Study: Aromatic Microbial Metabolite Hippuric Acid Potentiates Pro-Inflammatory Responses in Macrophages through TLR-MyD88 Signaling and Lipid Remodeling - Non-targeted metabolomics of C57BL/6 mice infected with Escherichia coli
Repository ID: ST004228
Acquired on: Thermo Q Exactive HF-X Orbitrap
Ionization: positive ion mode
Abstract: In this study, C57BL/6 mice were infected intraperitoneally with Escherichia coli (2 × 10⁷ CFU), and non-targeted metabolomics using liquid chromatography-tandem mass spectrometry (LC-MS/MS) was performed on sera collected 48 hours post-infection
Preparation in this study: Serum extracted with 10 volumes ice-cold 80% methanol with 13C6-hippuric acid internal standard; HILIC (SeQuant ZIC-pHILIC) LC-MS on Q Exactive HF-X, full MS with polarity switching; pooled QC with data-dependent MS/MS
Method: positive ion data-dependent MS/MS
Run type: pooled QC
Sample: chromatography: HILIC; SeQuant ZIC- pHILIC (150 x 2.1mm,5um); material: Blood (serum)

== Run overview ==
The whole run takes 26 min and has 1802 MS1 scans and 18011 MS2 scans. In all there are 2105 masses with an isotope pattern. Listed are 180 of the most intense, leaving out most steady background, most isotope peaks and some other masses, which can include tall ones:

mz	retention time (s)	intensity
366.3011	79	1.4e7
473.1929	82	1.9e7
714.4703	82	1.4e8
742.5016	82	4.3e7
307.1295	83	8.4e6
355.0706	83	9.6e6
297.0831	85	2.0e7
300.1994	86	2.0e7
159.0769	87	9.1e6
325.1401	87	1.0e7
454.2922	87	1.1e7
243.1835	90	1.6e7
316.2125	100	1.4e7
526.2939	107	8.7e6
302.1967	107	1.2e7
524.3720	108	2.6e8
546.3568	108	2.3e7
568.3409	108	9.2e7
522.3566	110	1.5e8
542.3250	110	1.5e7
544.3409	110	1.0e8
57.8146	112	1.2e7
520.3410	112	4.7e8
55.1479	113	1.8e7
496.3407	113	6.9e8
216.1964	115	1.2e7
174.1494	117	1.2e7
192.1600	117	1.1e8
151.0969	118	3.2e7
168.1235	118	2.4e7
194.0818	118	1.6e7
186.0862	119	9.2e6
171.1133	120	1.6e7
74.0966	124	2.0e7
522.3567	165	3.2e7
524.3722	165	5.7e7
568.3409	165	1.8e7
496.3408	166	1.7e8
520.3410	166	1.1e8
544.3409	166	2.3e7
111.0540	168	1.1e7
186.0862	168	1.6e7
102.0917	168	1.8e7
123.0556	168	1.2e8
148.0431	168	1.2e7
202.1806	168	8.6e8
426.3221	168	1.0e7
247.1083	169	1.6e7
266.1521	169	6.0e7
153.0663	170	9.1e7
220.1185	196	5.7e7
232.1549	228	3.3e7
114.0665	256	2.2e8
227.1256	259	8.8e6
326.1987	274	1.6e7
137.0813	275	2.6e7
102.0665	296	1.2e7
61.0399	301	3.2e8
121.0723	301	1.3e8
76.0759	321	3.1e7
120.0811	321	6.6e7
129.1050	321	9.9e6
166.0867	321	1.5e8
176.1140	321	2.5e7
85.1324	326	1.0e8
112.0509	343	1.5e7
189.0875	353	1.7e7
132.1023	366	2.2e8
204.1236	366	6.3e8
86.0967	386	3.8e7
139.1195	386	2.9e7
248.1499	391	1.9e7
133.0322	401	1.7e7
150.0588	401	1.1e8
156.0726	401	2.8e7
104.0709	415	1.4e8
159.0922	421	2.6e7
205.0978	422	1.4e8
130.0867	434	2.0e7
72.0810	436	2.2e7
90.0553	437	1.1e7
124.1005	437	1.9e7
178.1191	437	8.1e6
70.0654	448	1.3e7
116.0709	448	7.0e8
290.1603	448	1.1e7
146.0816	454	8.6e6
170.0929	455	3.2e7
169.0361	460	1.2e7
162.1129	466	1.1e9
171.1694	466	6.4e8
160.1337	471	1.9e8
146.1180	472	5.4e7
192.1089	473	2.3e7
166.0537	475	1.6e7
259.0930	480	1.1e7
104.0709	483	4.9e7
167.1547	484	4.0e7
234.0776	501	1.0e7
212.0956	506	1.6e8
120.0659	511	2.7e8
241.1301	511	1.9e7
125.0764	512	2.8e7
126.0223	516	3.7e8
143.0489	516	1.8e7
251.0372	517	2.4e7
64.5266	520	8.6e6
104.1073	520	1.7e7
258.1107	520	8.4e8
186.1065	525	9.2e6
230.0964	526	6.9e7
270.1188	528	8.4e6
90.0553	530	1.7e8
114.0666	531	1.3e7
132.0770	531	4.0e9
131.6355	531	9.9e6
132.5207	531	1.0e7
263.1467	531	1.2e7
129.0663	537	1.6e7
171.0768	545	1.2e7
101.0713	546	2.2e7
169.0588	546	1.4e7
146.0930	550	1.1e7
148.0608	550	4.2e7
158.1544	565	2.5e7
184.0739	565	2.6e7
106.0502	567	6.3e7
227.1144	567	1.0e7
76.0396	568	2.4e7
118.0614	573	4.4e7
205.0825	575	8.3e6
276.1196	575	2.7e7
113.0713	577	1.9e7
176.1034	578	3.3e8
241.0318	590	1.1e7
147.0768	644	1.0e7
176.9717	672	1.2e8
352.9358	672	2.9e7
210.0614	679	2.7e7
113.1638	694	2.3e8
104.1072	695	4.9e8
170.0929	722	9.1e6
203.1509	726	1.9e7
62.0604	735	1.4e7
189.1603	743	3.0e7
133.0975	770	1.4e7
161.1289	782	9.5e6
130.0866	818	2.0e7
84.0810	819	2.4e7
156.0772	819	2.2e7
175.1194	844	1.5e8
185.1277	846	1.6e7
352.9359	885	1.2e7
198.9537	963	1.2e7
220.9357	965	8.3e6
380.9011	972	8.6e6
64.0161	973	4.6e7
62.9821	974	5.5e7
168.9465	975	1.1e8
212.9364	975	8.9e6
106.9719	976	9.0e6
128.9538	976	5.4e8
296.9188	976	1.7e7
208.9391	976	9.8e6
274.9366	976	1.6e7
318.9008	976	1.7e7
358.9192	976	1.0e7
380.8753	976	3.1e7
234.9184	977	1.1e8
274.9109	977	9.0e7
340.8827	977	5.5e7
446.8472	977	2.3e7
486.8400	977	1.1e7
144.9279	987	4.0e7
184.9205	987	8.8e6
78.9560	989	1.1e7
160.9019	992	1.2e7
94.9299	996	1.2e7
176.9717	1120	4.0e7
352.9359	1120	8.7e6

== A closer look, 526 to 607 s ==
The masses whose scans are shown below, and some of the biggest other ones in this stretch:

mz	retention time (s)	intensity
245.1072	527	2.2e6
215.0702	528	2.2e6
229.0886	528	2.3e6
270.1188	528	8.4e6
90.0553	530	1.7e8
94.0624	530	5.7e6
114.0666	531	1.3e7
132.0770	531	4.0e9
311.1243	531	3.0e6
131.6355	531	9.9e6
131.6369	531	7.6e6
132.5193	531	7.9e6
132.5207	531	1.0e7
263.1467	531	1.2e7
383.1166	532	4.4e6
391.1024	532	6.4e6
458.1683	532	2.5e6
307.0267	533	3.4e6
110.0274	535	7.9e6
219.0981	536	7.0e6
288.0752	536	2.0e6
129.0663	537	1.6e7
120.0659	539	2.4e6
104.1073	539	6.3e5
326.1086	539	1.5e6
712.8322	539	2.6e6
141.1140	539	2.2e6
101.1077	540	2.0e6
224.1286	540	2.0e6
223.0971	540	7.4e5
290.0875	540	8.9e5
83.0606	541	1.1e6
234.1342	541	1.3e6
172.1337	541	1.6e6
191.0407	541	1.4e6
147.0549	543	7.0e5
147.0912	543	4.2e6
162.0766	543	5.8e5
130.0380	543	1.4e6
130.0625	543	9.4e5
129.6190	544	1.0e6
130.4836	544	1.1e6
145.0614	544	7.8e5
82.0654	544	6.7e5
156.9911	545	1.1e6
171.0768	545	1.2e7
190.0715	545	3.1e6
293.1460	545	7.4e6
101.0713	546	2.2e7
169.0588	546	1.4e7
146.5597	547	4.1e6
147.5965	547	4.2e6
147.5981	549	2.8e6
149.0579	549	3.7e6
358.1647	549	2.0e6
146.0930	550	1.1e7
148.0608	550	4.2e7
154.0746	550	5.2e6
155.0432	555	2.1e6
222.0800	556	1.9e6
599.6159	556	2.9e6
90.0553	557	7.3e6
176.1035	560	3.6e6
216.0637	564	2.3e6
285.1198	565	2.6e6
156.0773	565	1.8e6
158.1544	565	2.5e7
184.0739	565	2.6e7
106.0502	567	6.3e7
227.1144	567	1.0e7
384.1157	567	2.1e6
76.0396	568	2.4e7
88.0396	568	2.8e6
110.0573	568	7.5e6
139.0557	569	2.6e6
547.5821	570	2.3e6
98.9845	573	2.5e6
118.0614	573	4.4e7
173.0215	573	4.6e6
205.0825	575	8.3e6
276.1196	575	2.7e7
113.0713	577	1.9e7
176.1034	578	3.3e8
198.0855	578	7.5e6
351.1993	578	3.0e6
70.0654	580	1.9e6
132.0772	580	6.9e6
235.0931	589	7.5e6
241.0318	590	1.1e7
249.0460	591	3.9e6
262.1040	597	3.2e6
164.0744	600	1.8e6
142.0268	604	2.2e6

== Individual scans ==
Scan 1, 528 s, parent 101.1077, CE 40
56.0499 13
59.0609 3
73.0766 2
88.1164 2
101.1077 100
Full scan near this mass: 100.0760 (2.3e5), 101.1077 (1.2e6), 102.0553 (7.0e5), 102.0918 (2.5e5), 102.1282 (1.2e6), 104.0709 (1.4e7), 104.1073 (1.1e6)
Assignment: Likely formula C5H12N2 ([M+H]+, ion C5H13N2+).
Candidates for C5H12N2 [M+H]+, with the chance of each: 2-cyclopropyl-1,1-dimethylhydrazine, CN(C)NC1CC1 (0.14) | N,N,3-trimethylaziridin-2-amine, CC1NC1N(C)C (0.05) | none of these (0.81)
Peak assignments: 56.0499: C3H6N+ (C2H7N lost) | 59.0609: C2H7N2+ (C3H6 lost) | 73.0766: C3H9N2+ (C2H4 lost) | 101.1077: C5H13N2+ precursor

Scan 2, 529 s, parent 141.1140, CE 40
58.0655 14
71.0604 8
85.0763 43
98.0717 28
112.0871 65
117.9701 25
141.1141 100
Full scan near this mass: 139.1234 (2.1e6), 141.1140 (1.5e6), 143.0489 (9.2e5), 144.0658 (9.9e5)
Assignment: Neutral formula C6H12N4 ([M+H]+); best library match Methenamine, SMILES C1N2CN3CN1CN(C2)C3.
Peak assignments: 58.0655: C3H8N+ (C3H5N3 lost) | 71.0604: C3H7N2+ (C3H6N2 lost) | 85.0763: C4H9N2+ (C2H4N2 lost) | 98.0717: C4H8N3+ (C2H5N lost) | 112.0871: C5H10N3+ (CH3N lost) | 141.1141: C6H13N4+ precursor

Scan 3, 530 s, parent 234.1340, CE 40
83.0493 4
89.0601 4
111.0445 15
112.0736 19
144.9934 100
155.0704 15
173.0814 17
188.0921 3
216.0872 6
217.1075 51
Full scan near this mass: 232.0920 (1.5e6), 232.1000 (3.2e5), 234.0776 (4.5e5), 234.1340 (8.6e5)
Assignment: The ion is C10H20NO5+.

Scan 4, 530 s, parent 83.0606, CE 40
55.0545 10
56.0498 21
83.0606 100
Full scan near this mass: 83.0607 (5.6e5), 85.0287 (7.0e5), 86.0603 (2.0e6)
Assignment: Likely formula C4H6N2 ([M+H]+, ion C4H7N2+).
Candidates for C4H6N2 [M+H]+, with the chance of each: Fomepizole, Cc1cn[nH]c1 (0.09) | 4-methylimidazole, Cc1cnc[nH]1 (0.05) | N-methylpyrazole, Cn1cccn1 (0.04) | 5-methyl-1H-pyrazole, Cc1ccn[nH]1 (0.03) | 1-Methylimidazole, Cn1ccnc1 (0.03) | none of these (0.76)
Peak assignments: 56.0498: C3H6N+ (HCN lost) | 83.0606: C4H7N2+ precursor

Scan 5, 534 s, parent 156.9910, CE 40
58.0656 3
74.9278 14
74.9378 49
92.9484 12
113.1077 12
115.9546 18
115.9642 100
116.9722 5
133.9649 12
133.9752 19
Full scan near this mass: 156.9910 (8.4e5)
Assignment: Likely inorganic or metal-containing ion.

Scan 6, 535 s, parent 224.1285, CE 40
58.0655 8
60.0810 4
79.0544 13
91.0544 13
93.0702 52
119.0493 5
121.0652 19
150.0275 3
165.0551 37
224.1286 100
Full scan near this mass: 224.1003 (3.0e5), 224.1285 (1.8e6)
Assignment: The ion is C12H18NO3+.
Candidates for C12H18NO3 [M]+, with the chance of each: tyrosine betaine, C[N+](C)(C)C(Cc1ccc(O)cc1)C(=O)O (0.10) | C[N+](C)(C)CC(OC(=O)O)c1ccccc1 (in silico) (0.05) | none of these (0.85)
Peak assignments: 58.0655: C3H8N+ | 60.0810: C3H10N+ | 79.0544: C6H7+ | 91.0544: C7H7+ | 93.0702: C7H9+ | 119.0493: C8H7O+ | 121.0652: C8H9O+ | 165.0551: C9H9O3+ (C3H9N lost) | 224.1286: C12H18NO3+ precursor

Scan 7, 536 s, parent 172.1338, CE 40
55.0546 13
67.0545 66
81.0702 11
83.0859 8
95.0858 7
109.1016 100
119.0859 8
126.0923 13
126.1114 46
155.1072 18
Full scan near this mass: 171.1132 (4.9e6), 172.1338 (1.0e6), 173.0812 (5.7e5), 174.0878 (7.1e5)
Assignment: The ion is C9H18NO2+.
Peak assignments: 55.0546: C4H7+ | 67.0545: C5H7+ | 81.0702: C6H9+ (C3H9NO2 lost) | 83.0859: C6H11+ (C3H7NO2 lost) | 95.0858: C7H11+ (C2H7NO2 lost) | 109.1016: C8H13+ (CH5NO2 lost) | 119.0859: C9H11+ (2 H2O + NH3 lost) | 155.1072: C9H15O2+ (NH3 lost)

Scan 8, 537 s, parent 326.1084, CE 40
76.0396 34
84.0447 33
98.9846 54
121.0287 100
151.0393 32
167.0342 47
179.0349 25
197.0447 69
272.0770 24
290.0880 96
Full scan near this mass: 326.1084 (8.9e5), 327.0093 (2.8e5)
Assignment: Tentatively N-Glycolylneuraminic acid, O=C(CO)NC1C(O)CC(O)(C(=O)O)OC1C(O)C(O)CO (C11H19NO10, [M+H]+).
Candidates for C11H19NO10 [M+H]+, with the chance of each: N-Glycolylneuraminic acid, O=C(CO)NC1C(O)CC(O)(C(=O)O)OC1C(O)C(O)CO (0.63) | O=C(CO)NC1C(O)CC(O)(C(=O)O)OC(C(O)CO)C1O (0.06) | NC1C(O)CC(OC(=O)CO)(C(=O)O)OC1C(O)C(O)CO (0.05) | O=C(CO)NC1(O)C(O)CC(C(=O)O)OC1C(O)C(O)CO (0.05) | O=C(CO)NC(C(O)CC(=O)C(=O)O)C(O)C(O)C(O)CO (0.04) | none of these (0.17)
Peak assignments: 76.0396: C2H6NO2+ | 84.0447: C4H6NO+ | 121.0287: C7H5O2+ | 151.0393: C8H7O3+ | 167.0342: C8H7O4+ | 179.0349: C9H7O4+ | 197.0447: C9H9O5+ | 272.0770: C11H14NO7+ (3 H2O lost) | 290.0880: C11H16NO8+ (2 H2O lost)

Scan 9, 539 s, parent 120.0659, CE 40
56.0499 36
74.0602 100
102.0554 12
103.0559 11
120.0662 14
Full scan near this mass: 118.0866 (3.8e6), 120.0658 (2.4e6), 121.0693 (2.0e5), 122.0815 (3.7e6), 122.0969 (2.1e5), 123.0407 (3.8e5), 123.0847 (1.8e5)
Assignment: Likely formula C4H9NO3 ([M+H]+, ion C4H10NO3+). Likely class: Carboxylic acids and derivatives.
Candidates for C4H9NO3 [M+H]+, with the chance of each: threonine, CC(O)C(N)C(=O)O (0.16) | none of these (0.84)
Peak assignments: 56.0499: C3H6N+ (CH2O2 + H2O lost) | 74.0602: C3H8NO+ (CH2O2 lost) | 102.0554: C4H8NO2+ (H2O lost) | 120.0662: C4H10NO3+ precursor

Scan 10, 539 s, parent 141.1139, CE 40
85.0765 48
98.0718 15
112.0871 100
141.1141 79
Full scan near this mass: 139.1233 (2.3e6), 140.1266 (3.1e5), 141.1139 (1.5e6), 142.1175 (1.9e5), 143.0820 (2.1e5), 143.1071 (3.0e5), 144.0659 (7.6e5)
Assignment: [M+H]+ of C6H12N4; probably Methenamine, C1N2CN3CN1CN(C2)C3 or a near isomer.
Candidates for C6H12N4 [M+H]+, with the chance of each: Methenamine, C1N2CN3CN1CN(C2)C3 (0.40) | 1,2,3,4,5,6,7,8-octahydropyrazino[2,3-b]pyrazine, C1CNC2=C(N1)NCCN2 (0.04) | none of these (0.56)
Peak assignments: 85.0765: C4H9N2+ (C2H4N2 lost) | 98.0718: C4H8N3+ (C2H5N lost) | 112.0871: C5H10N3+ (CH3N lost) | 141.1141: C6H13N4+ precursor

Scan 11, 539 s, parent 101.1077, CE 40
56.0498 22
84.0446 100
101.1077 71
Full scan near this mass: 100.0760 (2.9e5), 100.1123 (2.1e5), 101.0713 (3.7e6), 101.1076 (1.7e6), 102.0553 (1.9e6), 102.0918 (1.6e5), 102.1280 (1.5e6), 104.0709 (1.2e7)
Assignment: Likely formula C5H12N2 ([M+H]+, ion C5H13N2+). Much of the strong signal is not assigned to this ion. The spectrum may be mixed.

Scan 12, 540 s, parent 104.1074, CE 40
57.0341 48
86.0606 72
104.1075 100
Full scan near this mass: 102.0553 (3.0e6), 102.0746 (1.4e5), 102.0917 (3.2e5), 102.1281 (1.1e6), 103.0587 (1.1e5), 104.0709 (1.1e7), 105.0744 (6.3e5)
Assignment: The ion is C5H14NO+. May be an in-source fragment. The spectrum may be mixed.

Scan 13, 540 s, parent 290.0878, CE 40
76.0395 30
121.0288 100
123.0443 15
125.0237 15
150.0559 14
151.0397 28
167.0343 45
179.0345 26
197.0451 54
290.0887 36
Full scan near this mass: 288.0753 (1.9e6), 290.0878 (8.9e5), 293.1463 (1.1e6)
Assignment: Appears at about the same time as scan 8, and the two masses fit one molecule, C11H19NO10, as [M+H]+ there and [M+H-2H2O]+ here. The ion is then C11H16NO8+.
Peak assignments: 76.0395: C2H6NO2+ | 121.0288: C7H5O2+ | 123.0443: C7H7O2+ | 125.0237: C6H5O3+ | 150.0559: C8H8NO2+ | 151.0397: C8H7O3+ | 167.0343: C8H7O4+ | 179.0345: C9H7O4+ | 197.0451: C9H9O5+ (C2H7NO3 lost) | 290.0887: C11H16NO8+ precursor

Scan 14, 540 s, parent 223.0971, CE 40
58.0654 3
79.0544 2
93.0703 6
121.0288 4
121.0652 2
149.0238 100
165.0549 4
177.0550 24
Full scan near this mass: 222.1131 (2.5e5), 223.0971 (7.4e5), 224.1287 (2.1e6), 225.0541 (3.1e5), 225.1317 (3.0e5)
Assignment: The ion is C12H15O4+.
Peak assignments: 93.0703: C7H9+ | 121.0288: C7H5O2+ | 149.0238: C8H5O3+ (C4H10O lost) | 177.0550: C10H9O3+ (C2H6O lost)

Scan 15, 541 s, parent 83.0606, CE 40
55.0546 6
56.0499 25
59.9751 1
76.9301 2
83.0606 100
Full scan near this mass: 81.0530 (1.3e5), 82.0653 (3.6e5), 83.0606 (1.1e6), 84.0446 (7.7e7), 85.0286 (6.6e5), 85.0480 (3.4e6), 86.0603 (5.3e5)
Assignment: The ion is C4H7N2+. May be an in-source fragment.
Peak assignments: 56.0499: C3H6N+ (HCN lost) | 83.0606: C4H7N2+ precursor

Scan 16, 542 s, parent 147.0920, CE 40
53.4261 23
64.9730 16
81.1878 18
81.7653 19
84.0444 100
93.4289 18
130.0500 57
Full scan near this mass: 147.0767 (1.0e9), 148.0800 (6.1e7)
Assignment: Ion formula probably C9H11N2+. Much of the strong signal is not assigned to this ion. The spectrum may be mixed.

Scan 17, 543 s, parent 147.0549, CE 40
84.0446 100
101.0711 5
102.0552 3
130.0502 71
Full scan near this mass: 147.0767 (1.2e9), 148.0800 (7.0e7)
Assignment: Fragments with one fitting formula: 130.0502 C5H8NO3+, 84.0446 C4H6NO+. Commonly read as 84.0446 (glutamate or glutamine fragment), though other structures fit. The spectrum may be mixed.

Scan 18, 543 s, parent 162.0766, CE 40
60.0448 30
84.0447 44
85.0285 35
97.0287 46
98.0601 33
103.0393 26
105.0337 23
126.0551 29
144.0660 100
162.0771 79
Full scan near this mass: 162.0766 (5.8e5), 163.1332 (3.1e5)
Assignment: The ion is C6H12NO4+.
Peak assignments: 60.0448: C2H6NO+ | 84.0447: C4H6NO+ (C2H6O3 lost) | 85.0285: C4H5O2+ (C2H7NO2 lost) | 97.0287: C5H5O2+ | 98.0601: C5H8NO+ (CH2O2 + H2O lost) | 103.0393: C4H7O3+ (C2H5NO lost) | 126.0551: C6H8NO2+ (2 H2O lost) | 144.0660: C6H10NO3+ (H2O lost) | 162.0771: C6H12NO4+ precursor

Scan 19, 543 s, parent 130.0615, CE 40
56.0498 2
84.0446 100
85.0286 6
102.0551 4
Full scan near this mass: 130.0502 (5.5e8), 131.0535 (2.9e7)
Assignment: The ion is C4H8N3O2+. The spectrum may be mixed.

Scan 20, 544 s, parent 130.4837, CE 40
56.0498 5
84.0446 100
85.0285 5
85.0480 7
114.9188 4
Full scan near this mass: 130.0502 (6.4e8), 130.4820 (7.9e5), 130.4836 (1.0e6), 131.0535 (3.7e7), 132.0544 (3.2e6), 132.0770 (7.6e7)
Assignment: Unassigned. The spectrum may be mixed.

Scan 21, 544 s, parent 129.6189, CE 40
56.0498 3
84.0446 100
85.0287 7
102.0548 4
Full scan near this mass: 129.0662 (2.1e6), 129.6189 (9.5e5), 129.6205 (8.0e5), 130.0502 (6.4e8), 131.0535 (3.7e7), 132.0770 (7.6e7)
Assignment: Unassigned. The spectrum may be mixed.

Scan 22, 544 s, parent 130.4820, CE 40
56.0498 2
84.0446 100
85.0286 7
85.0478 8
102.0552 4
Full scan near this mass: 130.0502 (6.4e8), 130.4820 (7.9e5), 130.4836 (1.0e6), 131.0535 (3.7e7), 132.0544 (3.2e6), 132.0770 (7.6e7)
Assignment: Not annotated. The spectrum may be mixed.

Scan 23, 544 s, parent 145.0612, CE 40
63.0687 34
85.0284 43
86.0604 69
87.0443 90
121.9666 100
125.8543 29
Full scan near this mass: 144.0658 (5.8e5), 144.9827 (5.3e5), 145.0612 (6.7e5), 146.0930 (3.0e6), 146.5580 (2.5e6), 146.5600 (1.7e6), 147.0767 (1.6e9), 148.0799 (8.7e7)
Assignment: Ion formula probably C5H9N2O3+.
Peak assignments: 85.0284: C4H5O2+ (CH4N2O lost) | 86.0604: C4H8NO+ (CHNO2 lost) | 87.0443: C4H7O2+ (CH2N2O lost)

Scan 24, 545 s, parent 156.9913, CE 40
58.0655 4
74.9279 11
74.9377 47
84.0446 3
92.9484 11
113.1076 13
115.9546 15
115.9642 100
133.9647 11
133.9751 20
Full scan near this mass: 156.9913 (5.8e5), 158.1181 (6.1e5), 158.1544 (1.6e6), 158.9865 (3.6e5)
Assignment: Likely inorganic or metal-containing ion.

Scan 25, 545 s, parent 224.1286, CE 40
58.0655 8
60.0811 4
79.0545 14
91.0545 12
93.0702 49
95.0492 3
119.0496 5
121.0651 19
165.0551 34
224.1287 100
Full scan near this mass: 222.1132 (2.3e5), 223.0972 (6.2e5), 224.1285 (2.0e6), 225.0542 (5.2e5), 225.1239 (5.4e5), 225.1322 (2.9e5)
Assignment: The ion is C12H18NO3+.
Candidates for C12H18NO3 [M]+, with the chance of each: tyrosine betaine, C[N+](C)(C)C(Cc1ccc(O)cc1)C(=O)O (0.10) | C[N+](C)(C)CC(OC(=O)O)c1ccccc1 (in silico) (0.05) | none of these (0.85)
Peak assignments: 58.0655: C3H8N+ | 60.0811: C3H10N+ | 79.0545: C6H7+ | 91.0545: C7H7+ | 93.0702: C7H9+ | 95.0492: C6H7O+ | 119.0496: C8H7O+ | 121.0651: C8H9O+ | 165.0551: C9H9O3+ (C3H9N lost) | 224.1287: C12H18NO3+ precursor

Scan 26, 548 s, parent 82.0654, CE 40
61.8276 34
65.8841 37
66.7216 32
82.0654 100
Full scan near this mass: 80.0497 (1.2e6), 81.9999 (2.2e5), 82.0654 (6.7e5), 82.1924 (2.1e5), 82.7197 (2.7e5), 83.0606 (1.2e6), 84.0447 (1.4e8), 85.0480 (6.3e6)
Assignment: The ion is C5H8N+. May be an in-source fragment. Much of the strong signal is not assigned to this ion.

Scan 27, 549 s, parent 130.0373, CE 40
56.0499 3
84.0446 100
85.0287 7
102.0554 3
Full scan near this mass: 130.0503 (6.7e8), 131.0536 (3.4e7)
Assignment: Fragments with one fitting formula: 85.0287 C4H5O2+, 84.0446 C4H6NO+. Commonly read as 84.0446 (glutamate or glutamine fragment), though other structures fit. The spectrum may be mixed.

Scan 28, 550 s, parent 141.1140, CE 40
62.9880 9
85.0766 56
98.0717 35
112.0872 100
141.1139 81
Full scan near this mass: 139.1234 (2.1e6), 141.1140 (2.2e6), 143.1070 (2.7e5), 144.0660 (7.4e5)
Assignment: [M+H]+ of C6H12N4; probably Methenamine, C1N2CN3CN1CN(C2)C3 or a near isomer.
Candidates for C6H12N4 [M+H]+, with the chance of each: Methenamine, C1N2CN3CN1CN(C2)C3 (0.40) | 1,3,5-triazatricyclo[3.3.1.03,7]nonan-7-amine, NC12CN3CN(CN1C3)C2 (0.03) | 1,2,3,4,5,6,7,8-octahydropyrazino[2,3-b]pyrazine, C1CNC2=C(N1)NCCN2 (0.03) | none of these (0.54)
Peak assignments: 85.0766: C4H9N2+ (C2H4N2 lost) | 98.0717: C4H8N3+ (C2H5N lost) | 112.0872: C5H10N3+ (CH3N lost) | 141.1139: C6H13N4+ precursor

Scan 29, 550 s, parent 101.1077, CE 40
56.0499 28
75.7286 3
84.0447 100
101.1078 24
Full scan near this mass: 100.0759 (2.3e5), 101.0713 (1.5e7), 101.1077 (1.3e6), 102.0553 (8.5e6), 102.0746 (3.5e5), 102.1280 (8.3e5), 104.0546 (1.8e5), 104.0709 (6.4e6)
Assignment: Likely formula C5H12N2 ([M+H]+, ion C5H13N2+). Much of the strong signal is not assigned to this ion. The spectrum may be mixed.

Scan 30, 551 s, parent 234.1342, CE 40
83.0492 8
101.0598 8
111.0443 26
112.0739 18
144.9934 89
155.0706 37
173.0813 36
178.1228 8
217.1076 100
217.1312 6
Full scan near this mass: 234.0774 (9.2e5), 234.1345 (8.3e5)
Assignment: [M+NH4]+ of C10H16O5; probably Lactone G (AA-DEG), O=C1CCCCC(=O)OCCOCCO1 or a near isomer. The spectrum may be mixed.
Candidates for C10H16O5 [M+NH4]+, with the chance of each: Lactone G (AA-DEG), O=C1CCCCC(=O)OCCOCCO1 (0.39) | 9,10-dimethyl-1,4,7-trioxacycloundecane-8,11-dione, CC1C(=O)OCCOCCOC(=O)C1C (0.03) | none of these (0.58)
Peak assignments: 83.0492: C5H7O+ | 101.0598: C5H9O2+ | 111.0443: C6H7O2+ | 155.0706: C8H11O3+ | 173.0813: C8H13O4+ (C2H7NO lost) | 217.1076: C10H17O5+ (NH3 lost)

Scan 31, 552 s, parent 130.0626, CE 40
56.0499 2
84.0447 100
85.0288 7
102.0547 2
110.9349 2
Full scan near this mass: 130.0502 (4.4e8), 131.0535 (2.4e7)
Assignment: Fragments with one fitting formula: 85.0288 C4H5O2+, 84.0447 C4H6NO+. Commonly read as 84.0447 (glutamate or glutamine fragment), though other structures fit. The spectrum may be mixed.

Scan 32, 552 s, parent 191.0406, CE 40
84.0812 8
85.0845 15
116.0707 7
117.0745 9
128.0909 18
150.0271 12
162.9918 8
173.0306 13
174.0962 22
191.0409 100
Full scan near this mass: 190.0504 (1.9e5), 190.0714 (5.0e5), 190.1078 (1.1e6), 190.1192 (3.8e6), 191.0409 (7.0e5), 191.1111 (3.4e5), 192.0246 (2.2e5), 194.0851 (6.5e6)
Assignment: Precursor loses H2O to 173.0306.

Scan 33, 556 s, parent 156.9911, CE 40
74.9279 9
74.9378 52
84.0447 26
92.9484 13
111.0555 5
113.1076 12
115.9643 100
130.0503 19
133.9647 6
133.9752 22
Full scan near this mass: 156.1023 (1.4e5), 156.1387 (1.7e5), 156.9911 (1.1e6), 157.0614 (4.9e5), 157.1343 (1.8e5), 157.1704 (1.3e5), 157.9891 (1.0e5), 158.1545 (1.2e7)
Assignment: Likely inorganic or metal-containing ion.

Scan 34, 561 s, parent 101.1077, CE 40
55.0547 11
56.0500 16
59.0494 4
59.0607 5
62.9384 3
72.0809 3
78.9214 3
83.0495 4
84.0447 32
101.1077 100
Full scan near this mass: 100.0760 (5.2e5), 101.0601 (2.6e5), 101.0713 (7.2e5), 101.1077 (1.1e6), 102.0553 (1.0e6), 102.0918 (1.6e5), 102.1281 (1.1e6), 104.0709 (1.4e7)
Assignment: Ion formula probably C5H13N2+. This scan alone may not settle the call.

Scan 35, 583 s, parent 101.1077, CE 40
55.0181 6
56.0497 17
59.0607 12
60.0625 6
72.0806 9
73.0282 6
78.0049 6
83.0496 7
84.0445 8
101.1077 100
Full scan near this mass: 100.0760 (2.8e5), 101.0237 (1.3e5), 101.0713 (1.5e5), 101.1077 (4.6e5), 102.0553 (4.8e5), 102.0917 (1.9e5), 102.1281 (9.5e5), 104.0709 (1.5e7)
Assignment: Likely formula C5H12N2 ([M+H]+, ion C5H13N2+). The spectrum may be mixed.
Peak assignments: 56.0497: C3H6N+ (C2H7N lost) | 59.0607: C2H7N2+ (C3H6 lost) | 72.0806: C4H10N+ (CH3N lost) | 101.1077: C5H13N2+ precursor

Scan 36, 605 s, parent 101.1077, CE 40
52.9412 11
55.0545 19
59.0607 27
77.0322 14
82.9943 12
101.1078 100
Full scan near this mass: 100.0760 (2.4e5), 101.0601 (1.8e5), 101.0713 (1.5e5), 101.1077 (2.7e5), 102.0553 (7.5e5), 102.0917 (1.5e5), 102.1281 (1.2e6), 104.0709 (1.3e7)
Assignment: Likely formula C5H12N2 ([M+H]+, ion C5H13N2+). The spectrum may be mixed.
Candidates for C5H12N2 [M+H]+, with the chance of each: 1-cyclobutyl-1-methylhydrazine, CN(N)C1CCC1 (0.28) | 1-but-3-enyl-1-methylhydrazine, C=CCCN(C)N (0.05) | 1-(cyclopropylmethyl)-1-methylhydrazine, CN(N)CC1CC1 (0.03) | (1,2-dimethylcyclopropyl)hydrazine, CC1CC1(C)NN (0.03) | none of these (0.61)
Peak assignments: 55.0545: C4H7+ (CH6N2 lost) | 59.0607: C2H7N2+ (C3H6 lost) | 101.1078: C5H13N2+ precursor

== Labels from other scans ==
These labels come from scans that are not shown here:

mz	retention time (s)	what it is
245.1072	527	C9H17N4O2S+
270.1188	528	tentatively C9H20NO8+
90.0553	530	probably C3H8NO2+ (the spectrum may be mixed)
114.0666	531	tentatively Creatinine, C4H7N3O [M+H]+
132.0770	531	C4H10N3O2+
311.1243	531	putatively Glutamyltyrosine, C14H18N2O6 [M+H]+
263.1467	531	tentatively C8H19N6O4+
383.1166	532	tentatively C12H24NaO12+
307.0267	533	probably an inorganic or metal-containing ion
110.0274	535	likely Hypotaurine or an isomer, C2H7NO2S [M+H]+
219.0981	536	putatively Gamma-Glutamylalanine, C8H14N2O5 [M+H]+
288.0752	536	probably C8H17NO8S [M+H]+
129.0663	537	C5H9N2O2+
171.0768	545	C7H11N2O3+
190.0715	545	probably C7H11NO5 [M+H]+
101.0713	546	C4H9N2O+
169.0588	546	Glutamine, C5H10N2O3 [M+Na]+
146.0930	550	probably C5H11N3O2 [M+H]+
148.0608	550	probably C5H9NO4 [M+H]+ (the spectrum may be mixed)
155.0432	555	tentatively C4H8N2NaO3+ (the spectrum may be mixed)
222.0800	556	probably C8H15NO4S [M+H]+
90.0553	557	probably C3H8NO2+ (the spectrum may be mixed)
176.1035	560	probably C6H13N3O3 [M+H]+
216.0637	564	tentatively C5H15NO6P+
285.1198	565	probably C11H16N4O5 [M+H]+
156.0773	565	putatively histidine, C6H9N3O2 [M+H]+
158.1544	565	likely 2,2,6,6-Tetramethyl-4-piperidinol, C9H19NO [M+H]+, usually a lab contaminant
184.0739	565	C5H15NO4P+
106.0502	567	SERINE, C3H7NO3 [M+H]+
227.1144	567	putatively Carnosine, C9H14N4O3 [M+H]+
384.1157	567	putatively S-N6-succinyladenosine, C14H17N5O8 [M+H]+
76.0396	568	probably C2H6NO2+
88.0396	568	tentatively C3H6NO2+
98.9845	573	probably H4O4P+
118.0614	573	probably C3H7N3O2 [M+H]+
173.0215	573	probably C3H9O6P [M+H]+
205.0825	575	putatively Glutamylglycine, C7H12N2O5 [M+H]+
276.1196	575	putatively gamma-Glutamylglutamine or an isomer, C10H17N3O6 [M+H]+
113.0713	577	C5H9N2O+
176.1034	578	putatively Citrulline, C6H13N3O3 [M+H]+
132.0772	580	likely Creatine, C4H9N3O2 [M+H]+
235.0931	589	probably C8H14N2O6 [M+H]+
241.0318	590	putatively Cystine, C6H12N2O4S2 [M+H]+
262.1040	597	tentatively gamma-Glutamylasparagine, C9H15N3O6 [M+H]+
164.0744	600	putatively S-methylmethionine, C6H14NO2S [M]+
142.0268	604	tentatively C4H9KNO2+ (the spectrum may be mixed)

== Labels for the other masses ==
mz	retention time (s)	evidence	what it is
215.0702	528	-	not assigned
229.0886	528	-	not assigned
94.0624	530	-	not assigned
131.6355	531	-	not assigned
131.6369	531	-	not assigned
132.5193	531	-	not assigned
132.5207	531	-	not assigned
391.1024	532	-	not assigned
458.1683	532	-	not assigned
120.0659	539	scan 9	probably C4H9NO3 [M+H]+
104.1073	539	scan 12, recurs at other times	probably C5H14NO+ (the spectrum may be mixed) (perhaps background, or a peak's tail)
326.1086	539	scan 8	tentatively N-Glycolylneuraminic acid, C11H19NO10 [M+H]+
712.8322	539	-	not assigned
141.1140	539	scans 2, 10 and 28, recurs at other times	putatively Methenamine, C6H12N4 [M+H]+, usually a lab contaminant (perhaps background, or a peak's tail)
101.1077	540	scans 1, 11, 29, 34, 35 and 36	probably C5H12N2 [M+H]+
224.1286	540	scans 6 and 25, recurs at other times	C12H18NO3+ (perhaps background, or a peak's tail)
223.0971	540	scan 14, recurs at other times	C12H15O4+ (perhaps background, or a peak's tail)
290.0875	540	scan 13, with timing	probably [M+H-2H2O]+ of the molecule that gives 326.1086 (tentatively N-Glycolylneuraminic acid)
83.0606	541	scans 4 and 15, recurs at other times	probably C4H6N2 [M+H]+ (perhaps background, or a peak's tail)
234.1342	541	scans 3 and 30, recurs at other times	likely Lactone G (AA-DEG) or an isomer, C10H16O5 [M+NH4]+ (the spectrum may be mixed), usually a lab contaminant (perhaps background, or a peak's tail)
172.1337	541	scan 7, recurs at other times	C9H18NO2+ (perhaps background, or a peak's tail)
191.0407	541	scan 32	not assigned
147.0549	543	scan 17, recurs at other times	not assigned (perhaps background, or a peak's tail)
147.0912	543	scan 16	tentatively C9H11N2+ (the spectrum may be mixed)
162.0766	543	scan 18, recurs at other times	C6H12NO4+ (perhaps background, or a peak's tail)
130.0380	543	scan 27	not assigned
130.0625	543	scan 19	probably C4H8N3O2+ (the spectrum may be mixed)
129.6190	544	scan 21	not assigned
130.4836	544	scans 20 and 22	not assigned
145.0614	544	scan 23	tentatively C5H9N2O3+
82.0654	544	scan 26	probably C5H8N+ (the spectrum may be mixed)
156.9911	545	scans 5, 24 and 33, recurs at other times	probably an inorganic or metal-containing ion (perhaps background, or a peak's tail)
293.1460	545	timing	probably [2M+H]+ of the molecule that gives 169.0588 (Glutamine)
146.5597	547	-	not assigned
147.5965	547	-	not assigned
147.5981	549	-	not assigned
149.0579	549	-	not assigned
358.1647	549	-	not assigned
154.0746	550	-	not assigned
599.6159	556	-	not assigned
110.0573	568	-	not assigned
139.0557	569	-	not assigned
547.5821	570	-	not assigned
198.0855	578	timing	probably [M+Na]+ of the molecule that gives 176.1034 (putatively Citrulline)
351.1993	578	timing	probably [2M+H]+ of the molecule that gives 176.1034 (putatively Citrulline)
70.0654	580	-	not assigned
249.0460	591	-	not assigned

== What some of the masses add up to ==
- At 539 s, 2 masses probably come from one molecule, tentatively N-Glycolylneuraminic acid (C11H19NO10): 326.1086 [M+H]+ and 290.0875 [M+H-2H2O]+.
- At 546 s, 2 masses probably come from one molecule, Glutamine (C5H10N2O3): 169.0588 [M+Na]+ and 293.1460 [2M+H]+.
- At 578 s, 3 masses probably come from one molecule, putatively Citrulline (C6H13N3O3): 176.1034 [M+H]+, 198.0855 [M+Na]+ and 351.1993 [2M+H]+.